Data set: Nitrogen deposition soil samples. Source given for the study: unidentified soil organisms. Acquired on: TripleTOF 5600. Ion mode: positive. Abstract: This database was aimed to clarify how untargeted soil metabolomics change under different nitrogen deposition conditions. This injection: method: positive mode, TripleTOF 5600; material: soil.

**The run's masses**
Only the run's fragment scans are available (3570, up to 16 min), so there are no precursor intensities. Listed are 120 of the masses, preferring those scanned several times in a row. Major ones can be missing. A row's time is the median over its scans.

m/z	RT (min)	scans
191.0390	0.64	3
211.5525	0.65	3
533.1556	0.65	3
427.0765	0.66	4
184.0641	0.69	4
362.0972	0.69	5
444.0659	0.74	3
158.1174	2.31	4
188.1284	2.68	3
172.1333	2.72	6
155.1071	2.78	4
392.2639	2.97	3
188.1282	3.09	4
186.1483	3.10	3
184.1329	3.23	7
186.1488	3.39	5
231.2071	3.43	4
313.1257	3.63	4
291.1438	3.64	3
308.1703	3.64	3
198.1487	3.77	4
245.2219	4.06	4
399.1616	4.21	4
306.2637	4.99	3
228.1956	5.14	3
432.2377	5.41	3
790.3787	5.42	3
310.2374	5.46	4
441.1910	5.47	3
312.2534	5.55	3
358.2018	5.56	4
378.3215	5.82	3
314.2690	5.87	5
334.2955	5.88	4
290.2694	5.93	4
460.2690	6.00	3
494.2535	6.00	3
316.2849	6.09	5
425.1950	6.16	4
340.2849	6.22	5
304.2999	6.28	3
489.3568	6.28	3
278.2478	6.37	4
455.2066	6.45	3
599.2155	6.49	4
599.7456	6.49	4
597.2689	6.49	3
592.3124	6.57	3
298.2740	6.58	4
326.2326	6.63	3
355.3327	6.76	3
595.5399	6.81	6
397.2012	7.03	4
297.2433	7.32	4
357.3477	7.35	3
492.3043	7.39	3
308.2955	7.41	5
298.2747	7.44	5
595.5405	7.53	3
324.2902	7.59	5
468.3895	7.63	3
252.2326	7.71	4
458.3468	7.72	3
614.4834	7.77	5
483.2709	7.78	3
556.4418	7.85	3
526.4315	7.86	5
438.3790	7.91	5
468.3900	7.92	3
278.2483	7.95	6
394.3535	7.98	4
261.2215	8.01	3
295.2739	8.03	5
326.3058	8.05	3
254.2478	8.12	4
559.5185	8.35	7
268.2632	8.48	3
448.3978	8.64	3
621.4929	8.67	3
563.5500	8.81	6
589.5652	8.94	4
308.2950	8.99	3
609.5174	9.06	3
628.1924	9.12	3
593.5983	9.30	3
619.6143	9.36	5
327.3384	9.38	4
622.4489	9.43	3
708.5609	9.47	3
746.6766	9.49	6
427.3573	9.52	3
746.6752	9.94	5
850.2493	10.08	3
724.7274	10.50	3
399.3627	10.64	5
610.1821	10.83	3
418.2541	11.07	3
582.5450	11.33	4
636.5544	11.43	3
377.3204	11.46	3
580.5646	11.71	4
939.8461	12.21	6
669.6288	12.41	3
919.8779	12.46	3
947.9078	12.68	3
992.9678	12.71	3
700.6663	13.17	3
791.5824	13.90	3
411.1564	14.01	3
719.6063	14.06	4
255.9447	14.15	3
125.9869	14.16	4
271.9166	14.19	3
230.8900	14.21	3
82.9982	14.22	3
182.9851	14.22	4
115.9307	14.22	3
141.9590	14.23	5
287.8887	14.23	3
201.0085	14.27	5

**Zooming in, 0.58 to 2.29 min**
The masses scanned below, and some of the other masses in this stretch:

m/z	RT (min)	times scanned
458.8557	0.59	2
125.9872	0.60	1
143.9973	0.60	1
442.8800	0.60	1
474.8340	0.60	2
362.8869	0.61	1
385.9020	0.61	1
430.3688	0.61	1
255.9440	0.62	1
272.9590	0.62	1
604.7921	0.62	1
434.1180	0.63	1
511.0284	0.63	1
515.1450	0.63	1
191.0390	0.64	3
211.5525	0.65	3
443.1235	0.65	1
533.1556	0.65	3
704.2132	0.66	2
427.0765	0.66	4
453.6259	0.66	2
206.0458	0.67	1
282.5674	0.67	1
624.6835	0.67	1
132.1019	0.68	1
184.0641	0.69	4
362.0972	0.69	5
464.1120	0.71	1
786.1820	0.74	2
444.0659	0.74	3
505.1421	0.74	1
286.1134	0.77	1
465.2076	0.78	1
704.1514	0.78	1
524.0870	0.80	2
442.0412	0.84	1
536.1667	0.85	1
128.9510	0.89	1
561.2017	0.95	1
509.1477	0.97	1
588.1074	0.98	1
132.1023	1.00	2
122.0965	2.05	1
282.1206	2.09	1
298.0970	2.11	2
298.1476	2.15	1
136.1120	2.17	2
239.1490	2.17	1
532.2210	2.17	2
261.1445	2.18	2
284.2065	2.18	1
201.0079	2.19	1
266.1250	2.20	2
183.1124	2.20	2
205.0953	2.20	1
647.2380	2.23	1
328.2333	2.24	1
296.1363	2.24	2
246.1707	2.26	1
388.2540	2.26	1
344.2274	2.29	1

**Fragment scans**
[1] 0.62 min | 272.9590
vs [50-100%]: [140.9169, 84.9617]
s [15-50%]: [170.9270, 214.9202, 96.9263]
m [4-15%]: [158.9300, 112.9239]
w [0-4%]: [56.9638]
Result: Reads as inorganic or metal-containing ion. Confidence 0.80.

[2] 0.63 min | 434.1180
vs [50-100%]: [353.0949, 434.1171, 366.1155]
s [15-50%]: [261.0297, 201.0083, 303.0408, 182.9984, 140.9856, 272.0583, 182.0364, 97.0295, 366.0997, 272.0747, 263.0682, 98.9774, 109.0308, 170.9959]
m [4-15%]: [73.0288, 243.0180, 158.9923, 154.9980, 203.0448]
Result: Low-mass fragments fit 97.0295 C5H5O2+, 73.0288 C3H5O2+. No confident formula. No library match.

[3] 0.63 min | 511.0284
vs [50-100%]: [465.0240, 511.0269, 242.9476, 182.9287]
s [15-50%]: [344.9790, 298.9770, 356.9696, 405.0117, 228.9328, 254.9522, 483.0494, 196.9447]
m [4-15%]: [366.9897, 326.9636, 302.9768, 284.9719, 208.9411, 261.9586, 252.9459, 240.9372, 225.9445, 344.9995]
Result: Reads as inorganic or metal-containing ion. Confidence 0.80.

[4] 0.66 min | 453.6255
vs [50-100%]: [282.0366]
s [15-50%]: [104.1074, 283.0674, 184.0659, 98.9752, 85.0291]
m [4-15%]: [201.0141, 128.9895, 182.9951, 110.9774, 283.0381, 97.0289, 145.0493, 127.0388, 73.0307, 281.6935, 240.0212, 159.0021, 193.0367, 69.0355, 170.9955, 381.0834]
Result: Low-mass fragments fit 104.1074 C5H14NO+, 85.0291 C4H5O2+. No confident formula. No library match.

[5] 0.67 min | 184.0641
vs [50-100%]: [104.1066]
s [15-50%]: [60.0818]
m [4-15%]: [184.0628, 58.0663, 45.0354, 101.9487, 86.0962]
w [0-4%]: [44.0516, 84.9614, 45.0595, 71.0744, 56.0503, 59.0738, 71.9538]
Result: Mass differences fit SO3 to 104.1066. [M]+ of C5H14NO4S; best candidate, uncertain: choline sulfate, C[N+](C)(C)CCOS(=O)(=O)[O-]. Confidence 0.69. Class: Organic sulfuric acids and derivatives.
Structure candidates for C5H13NO4S [M]+, most likely first:
- choline sulfate, C[N+](C)(C)CCOS(=O)(=O)[O-]: 0.69
- something else: 0.31

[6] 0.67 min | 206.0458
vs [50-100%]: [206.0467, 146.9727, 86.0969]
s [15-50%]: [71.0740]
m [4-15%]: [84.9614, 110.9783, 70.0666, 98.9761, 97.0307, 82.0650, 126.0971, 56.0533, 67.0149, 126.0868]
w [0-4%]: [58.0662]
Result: Mass differences fit C3H9N to 146.9727. Likely choline sulfate, C[N+](C)(C)CCOS(=O)(=O)[O-] (C5H13NO4S, [M+Na]+). Confidence 0.76. Class: Organic sulfuric acids and derivatives. This scan alone may not settle the call.
Structure candidates for C5H13NO4S [M+Na]+, most likely first:
- choline sulfate, C[N+](C)(C)CCOS(=O)(=O)[O-]: 0.76
- something else: 0.24

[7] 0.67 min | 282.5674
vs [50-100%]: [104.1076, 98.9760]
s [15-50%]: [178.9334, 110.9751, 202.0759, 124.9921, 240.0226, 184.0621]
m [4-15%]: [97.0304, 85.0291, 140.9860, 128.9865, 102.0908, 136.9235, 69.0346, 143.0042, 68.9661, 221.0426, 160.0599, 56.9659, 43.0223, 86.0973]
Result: Low-mass fragments fit 69.0346 C4H5O+. No confident formula. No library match.

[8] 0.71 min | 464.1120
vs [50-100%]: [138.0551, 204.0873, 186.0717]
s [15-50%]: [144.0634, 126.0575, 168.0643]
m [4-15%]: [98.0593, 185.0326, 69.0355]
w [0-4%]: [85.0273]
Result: Assigned ions: 204.0873 C8H14NO5+, 168.0643 C8H10NO3+, 138.0551 C7H8NO2+. Tentatively CC(=O)NC1C(O)OC(CO)C(OC2OC(CO)C(O)C(O)C2O)C1OP(=O)(O)O or a related isomer (C14H26NO14P, [M+H]+). Confidence 0.52. Class: Organooxygen compounds.

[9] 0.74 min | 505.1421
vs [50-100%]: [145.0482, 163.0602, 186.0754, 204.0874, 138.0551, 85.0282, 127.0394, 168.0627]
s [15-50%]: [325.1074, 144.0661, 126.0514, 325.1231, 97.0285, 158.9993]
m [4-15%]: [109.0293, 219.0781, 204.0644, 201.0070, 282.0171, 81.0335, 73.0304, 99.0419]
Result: Ion formula probably C16H30N2O14P+. Confidence 0.54.
Structure candidates for C16H29N2O14P [M+H]+, most likely first:
- CC(=O)NC1C(OP(=O)(O)OC2OC(CO)C(O)C(O)C2NC(C)=O)OC(CO)C(O)C1O: 0.17
- alpha-ManpAc-(1-P-6)-ManpAc, CC(=O)NC1C(O)OC(COP(=O)(O)OC2OC(CO)C(O)C(O)C2NC(C)=O)C(O)C1O: 0.05
- diacetylchitobiose-6'-phosphate, CC(=O)NC1C(O)OC(CO)C(OC2OC(COP(=O)(O)O)C(O)C(O)C2NC(C)=O)C1O: 0.03
- something else: 0.75

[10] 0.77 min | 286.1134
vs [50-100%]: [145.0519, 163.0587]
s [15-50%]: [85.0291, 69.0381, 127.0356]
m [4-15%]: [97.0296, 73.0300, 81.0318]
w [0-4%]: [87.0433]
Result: Assigned product ions: 97.0296 C5H5O2+, 85.0291 C4H5O2+. Ion C9H20NO9+, likely [M+NH4]+ of C9H16O9; structure open.

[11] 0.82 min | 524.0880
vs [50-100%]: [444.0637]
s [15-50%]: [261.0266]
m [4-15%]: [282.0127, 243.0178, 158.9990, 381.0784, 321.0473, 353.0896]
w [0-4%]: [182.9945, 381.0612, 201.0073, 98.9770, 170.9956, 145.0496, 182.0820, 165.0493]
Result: Candidate ion formulas, none certain: C26H17F3N3O4S+ 0.39. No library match.

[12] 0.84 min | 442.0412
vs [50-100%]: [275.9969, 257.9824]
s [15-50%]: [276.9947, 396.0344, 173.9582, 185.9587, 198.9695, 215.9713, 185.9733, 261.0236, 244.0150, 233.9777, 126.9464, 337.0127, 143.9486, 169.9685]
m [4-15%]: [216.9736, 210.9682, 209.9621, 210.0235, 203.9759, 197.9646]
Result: Reads as inorganic or metal-containing ion. Confidence 0.80.

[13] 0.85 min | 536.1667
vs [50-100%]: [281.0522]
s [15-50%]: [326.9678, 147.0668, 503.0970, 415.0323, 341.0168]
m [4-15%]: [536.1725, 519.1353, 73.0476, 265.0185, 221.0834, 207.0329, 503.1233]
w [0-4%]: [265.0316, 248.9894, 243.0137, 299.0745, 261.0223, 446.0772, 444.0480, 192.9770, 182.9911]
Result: Reads as siloxane background ion. Confidence 0.95.

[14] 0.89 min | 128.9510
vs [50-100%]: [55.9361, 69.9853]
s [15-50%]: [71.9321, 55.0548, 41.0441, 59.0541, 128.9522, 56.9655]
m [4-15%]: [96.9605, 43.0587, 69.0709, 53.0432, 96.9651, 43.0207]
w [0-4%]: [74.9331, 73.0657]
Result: Reads as inorganic or metal-containing ion. This scan alone may not settle the call. Confidence 0.76.

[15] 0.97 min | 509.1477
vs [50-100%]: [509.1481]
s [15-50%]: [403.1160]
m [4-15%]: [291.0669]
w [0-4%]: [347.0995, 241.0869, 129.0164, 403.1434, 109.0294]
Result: Fragments: 347.0995 C14H19O10+, 291.0669 C9H16NaO9+, 241.0869 C15H13O3+, 129.0164 C3H6NaO4+. Ion C18H30NaO15+, likely [M+Na]+ of C18H30O15; structure open.

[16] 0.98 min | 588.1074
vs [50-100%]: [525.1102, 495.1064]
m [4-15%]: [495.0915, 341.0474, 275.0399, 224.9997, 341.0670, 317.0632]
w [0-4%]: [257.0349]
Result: Candidate ion formulas, none certain: C18H27N3O17P+ 0.18. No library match.

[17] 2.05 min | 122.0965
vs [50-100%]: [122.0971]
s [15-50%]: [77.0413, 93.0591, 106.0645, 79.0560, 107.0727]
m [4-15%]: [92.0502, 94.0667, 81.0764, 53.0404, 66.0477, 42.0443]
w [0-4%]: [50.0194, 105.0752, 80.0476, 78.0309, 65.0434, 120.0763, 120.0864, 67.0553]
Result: The ion is C8H12N+. This scan alone may not settle the call.

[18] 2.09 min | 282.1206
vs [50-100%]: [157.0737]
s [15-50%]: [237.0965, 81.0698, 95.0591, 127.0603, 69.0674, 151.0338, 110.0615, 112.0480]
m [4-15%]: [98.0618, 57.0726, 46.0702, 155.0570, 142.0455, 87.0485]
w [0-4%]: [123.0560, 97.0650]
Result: Ion formula probably C14H17N3NaO2+. Another ion of the same compound would help confirm this. Confidence 0.55.

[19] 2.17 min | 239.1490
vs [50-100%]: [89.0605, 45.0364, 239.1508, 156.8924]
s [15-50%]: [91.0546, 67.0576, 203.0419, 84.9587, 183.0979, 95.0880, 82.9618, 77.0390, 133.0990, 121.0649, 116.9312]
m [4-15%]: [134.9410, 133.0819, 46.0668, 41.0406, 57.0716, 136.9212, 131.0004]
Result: The ion is C10H23O6+. This scan alone may not settle the call. Some main peaks are unassigned, so the spectrum may be mixed.

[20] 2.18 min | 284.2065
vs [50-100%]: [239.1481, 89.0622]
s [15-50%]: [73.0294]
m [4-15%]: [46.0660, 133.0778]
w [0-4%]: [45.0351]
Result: Mass differences fit C2H7N to 239.1481. Ion formula probably C12H30NO6+. Confidence 0.71. Class: Organooxygen compounds.
Structure candidates for C12H26O6 [M+NH4]+, most likely first:
- 3,6,9,12,15-Pentaoxaheptadecan-1-ol, CCOCCOCCOCCOCCOCCO: 0.24
- something else: 0.76

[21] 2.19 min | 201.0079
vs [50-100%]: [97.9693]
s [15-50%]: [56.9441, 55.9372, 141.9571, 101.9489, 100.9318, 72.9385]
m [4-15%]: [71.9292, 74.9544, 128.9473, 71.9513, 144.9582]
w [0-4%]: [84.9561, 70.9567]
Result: Reads as inorganic or metal-containing ion. Confidence 0.80.

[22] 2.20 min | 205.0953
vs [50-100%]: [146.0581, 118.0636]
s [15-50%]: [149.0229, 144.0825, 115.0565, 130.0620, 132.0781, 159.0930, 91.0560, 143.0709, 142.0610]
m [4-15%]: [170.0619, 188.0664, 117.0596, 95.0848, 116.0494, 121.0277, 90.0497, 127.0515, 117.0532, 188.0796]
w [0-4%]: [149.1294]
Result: Ion formula probably C11H13N2O2+. This scan alone may not settle the call. Some main peaks are unassigned, so the spectrum may be mixed.

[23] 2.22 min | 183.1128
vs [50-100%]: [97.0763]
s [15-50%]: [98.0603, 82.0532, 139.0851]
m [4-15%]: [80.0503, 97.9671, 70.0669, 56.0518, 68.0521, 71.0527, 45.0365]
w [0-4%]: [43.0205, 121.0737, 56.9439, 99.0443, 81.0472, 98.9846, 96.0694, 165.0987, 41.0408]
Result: Candidate ion formulas, none certain: C9H15N2O2+ 0.88. The first would be C9H14N2O2 as [M+H]+. Assuming C9H15N2O2+: assigned ions: 98.0603 C5H8NO+, 97.0763 C5H9N2+, 80.0503 C5H6N+. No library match.

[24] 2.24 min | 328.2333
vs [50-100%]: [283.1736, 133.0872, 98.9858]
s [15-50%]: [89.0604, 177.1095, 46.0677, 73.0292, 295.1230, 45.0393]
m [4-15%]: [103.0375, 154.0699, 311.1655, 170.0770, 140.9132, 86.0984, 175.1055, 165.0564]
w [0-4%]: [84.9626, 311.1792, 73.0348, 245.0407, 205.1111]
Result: Mass differences fit C2H7N to 283.1736. [M+NH4]+ of C14H30O7; best candidate, uncertain: CCOCCOCCOCCOCCOCCOCCO. Confidence 0.57. Class: Organooxygen compounds. This scan alone may not settle the call.
Structure candidates for C14H30O7 [M+NH4]+, most likely first:
- CCOCCOCCOCCOCCOCCOCCO: 0.57
- something else: 0.43

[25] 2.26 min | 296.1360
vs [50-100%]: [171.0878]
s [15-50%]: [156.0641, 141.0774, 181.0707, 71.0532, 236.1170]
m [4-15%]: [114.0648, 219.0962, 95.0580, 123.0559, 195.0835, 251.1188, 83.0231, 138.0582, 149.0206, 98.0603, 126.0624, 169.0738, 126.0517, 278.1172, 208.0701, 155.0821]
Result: Ion C12H18N5O4+, likely [M+H]+ of C12H17N5O4; structure open. Confidence 0.83.

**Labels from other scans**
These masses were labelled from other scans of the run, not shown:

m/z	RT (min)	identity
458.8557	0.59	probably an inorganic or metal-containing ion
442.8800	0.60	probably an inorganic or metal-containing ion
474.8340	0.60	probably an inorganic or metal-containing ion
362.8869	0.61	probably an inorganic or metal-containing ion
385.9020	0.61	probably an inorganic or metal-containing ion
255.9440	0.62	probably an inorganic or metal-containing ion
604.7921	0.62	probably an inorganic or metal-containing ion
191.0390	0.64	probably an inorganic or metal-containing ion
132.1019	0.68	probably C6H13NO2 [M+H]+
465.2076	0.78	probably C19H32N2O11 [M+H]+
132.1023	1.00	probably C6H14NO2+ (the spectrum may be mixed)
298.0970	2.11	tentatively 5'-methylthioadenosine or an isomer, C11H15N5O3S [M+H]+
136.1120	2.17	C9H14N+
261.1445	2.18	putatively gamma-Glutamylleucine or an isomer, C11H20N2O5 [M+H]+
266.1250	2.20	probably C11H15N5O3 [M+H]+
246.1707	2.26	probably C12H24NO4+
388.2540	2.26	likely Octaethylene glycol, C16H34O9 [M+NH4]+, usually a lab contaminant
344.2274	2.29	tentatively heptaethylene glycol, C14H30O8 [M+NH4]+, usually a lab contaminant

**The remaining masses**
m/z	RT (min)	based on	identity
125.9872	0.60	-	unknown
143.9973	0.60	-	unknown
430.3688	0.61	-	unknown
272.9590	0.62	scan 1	probably an inorganic or metal-containing ion
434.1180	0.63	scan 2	unknown
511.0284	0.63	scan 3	probably an inorganic or metal-containing ion
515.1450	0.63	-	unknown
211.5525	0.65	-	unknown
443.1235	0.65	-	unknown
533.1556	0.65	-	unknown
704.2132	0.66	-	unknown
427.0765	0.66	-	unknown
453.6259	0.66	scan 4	unknown
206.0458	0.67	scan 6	likely choline sulfate, C5H13NO4S [M+Na]+
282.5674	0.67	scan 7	unknown
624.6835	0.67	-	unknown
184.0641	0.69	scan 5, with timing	tentatively choline sulfate, C5H14NO4S [M]+, though it may just be [M+H]+ of the molecule that gives 206.0458 (likely choline sulfate)
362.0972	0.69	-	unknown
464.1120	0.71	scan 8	tentatively CC(=O)NC1C(O)OC(CO)C(OC2OC(CO)C(O)C(O)C2O)C1OP(=O)(O)O or an isomer, C14H26NO14P [M+H]+
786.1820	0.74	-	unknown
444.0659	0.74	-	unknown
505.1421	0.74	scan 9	tentatively C16H30N2O14P+
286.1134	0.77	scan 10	probably C9H16O9 [M+NH4]+
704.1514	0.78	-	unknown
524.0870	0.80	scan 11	unknown
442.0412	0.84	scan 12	probably an inorganic or metal-containing ion
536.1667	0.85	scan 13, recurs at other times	probably a siloxane background ion (perhaps background, or a peak's tail)
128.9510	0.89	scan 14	probably an inorganic or metal-containing ion
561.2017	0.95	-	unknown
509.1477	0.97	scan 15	probably C18H30O15 [M+Na]+
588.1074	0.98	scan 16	unknown
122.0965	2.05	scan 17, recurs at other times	probably C8H12N+ (perhaps background, or a peak's tail)
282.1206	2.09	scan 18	tentatively C14H17N3NaO2+
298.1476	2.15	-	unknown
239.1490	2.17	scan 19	probably C10H23O6+ (the spectrum may be mixed)
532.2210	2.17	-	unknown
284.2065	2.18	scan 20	tentatively C12H30NO6+
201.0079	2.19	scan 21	probably an inorganic or metal-containing ion
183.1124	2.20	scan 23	unknown
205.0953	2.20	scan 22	tentatively C11H13N2O2+ (the spectrum may be mixed)
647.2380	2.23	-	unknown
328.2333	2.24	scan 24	tentatively CCOCCOCCOCCOCCOCCOCCO, C14H30O7 [M+NH4]+, usually a lab contaminant
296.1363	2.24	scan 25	probably C12H17N5O4 [M+H]+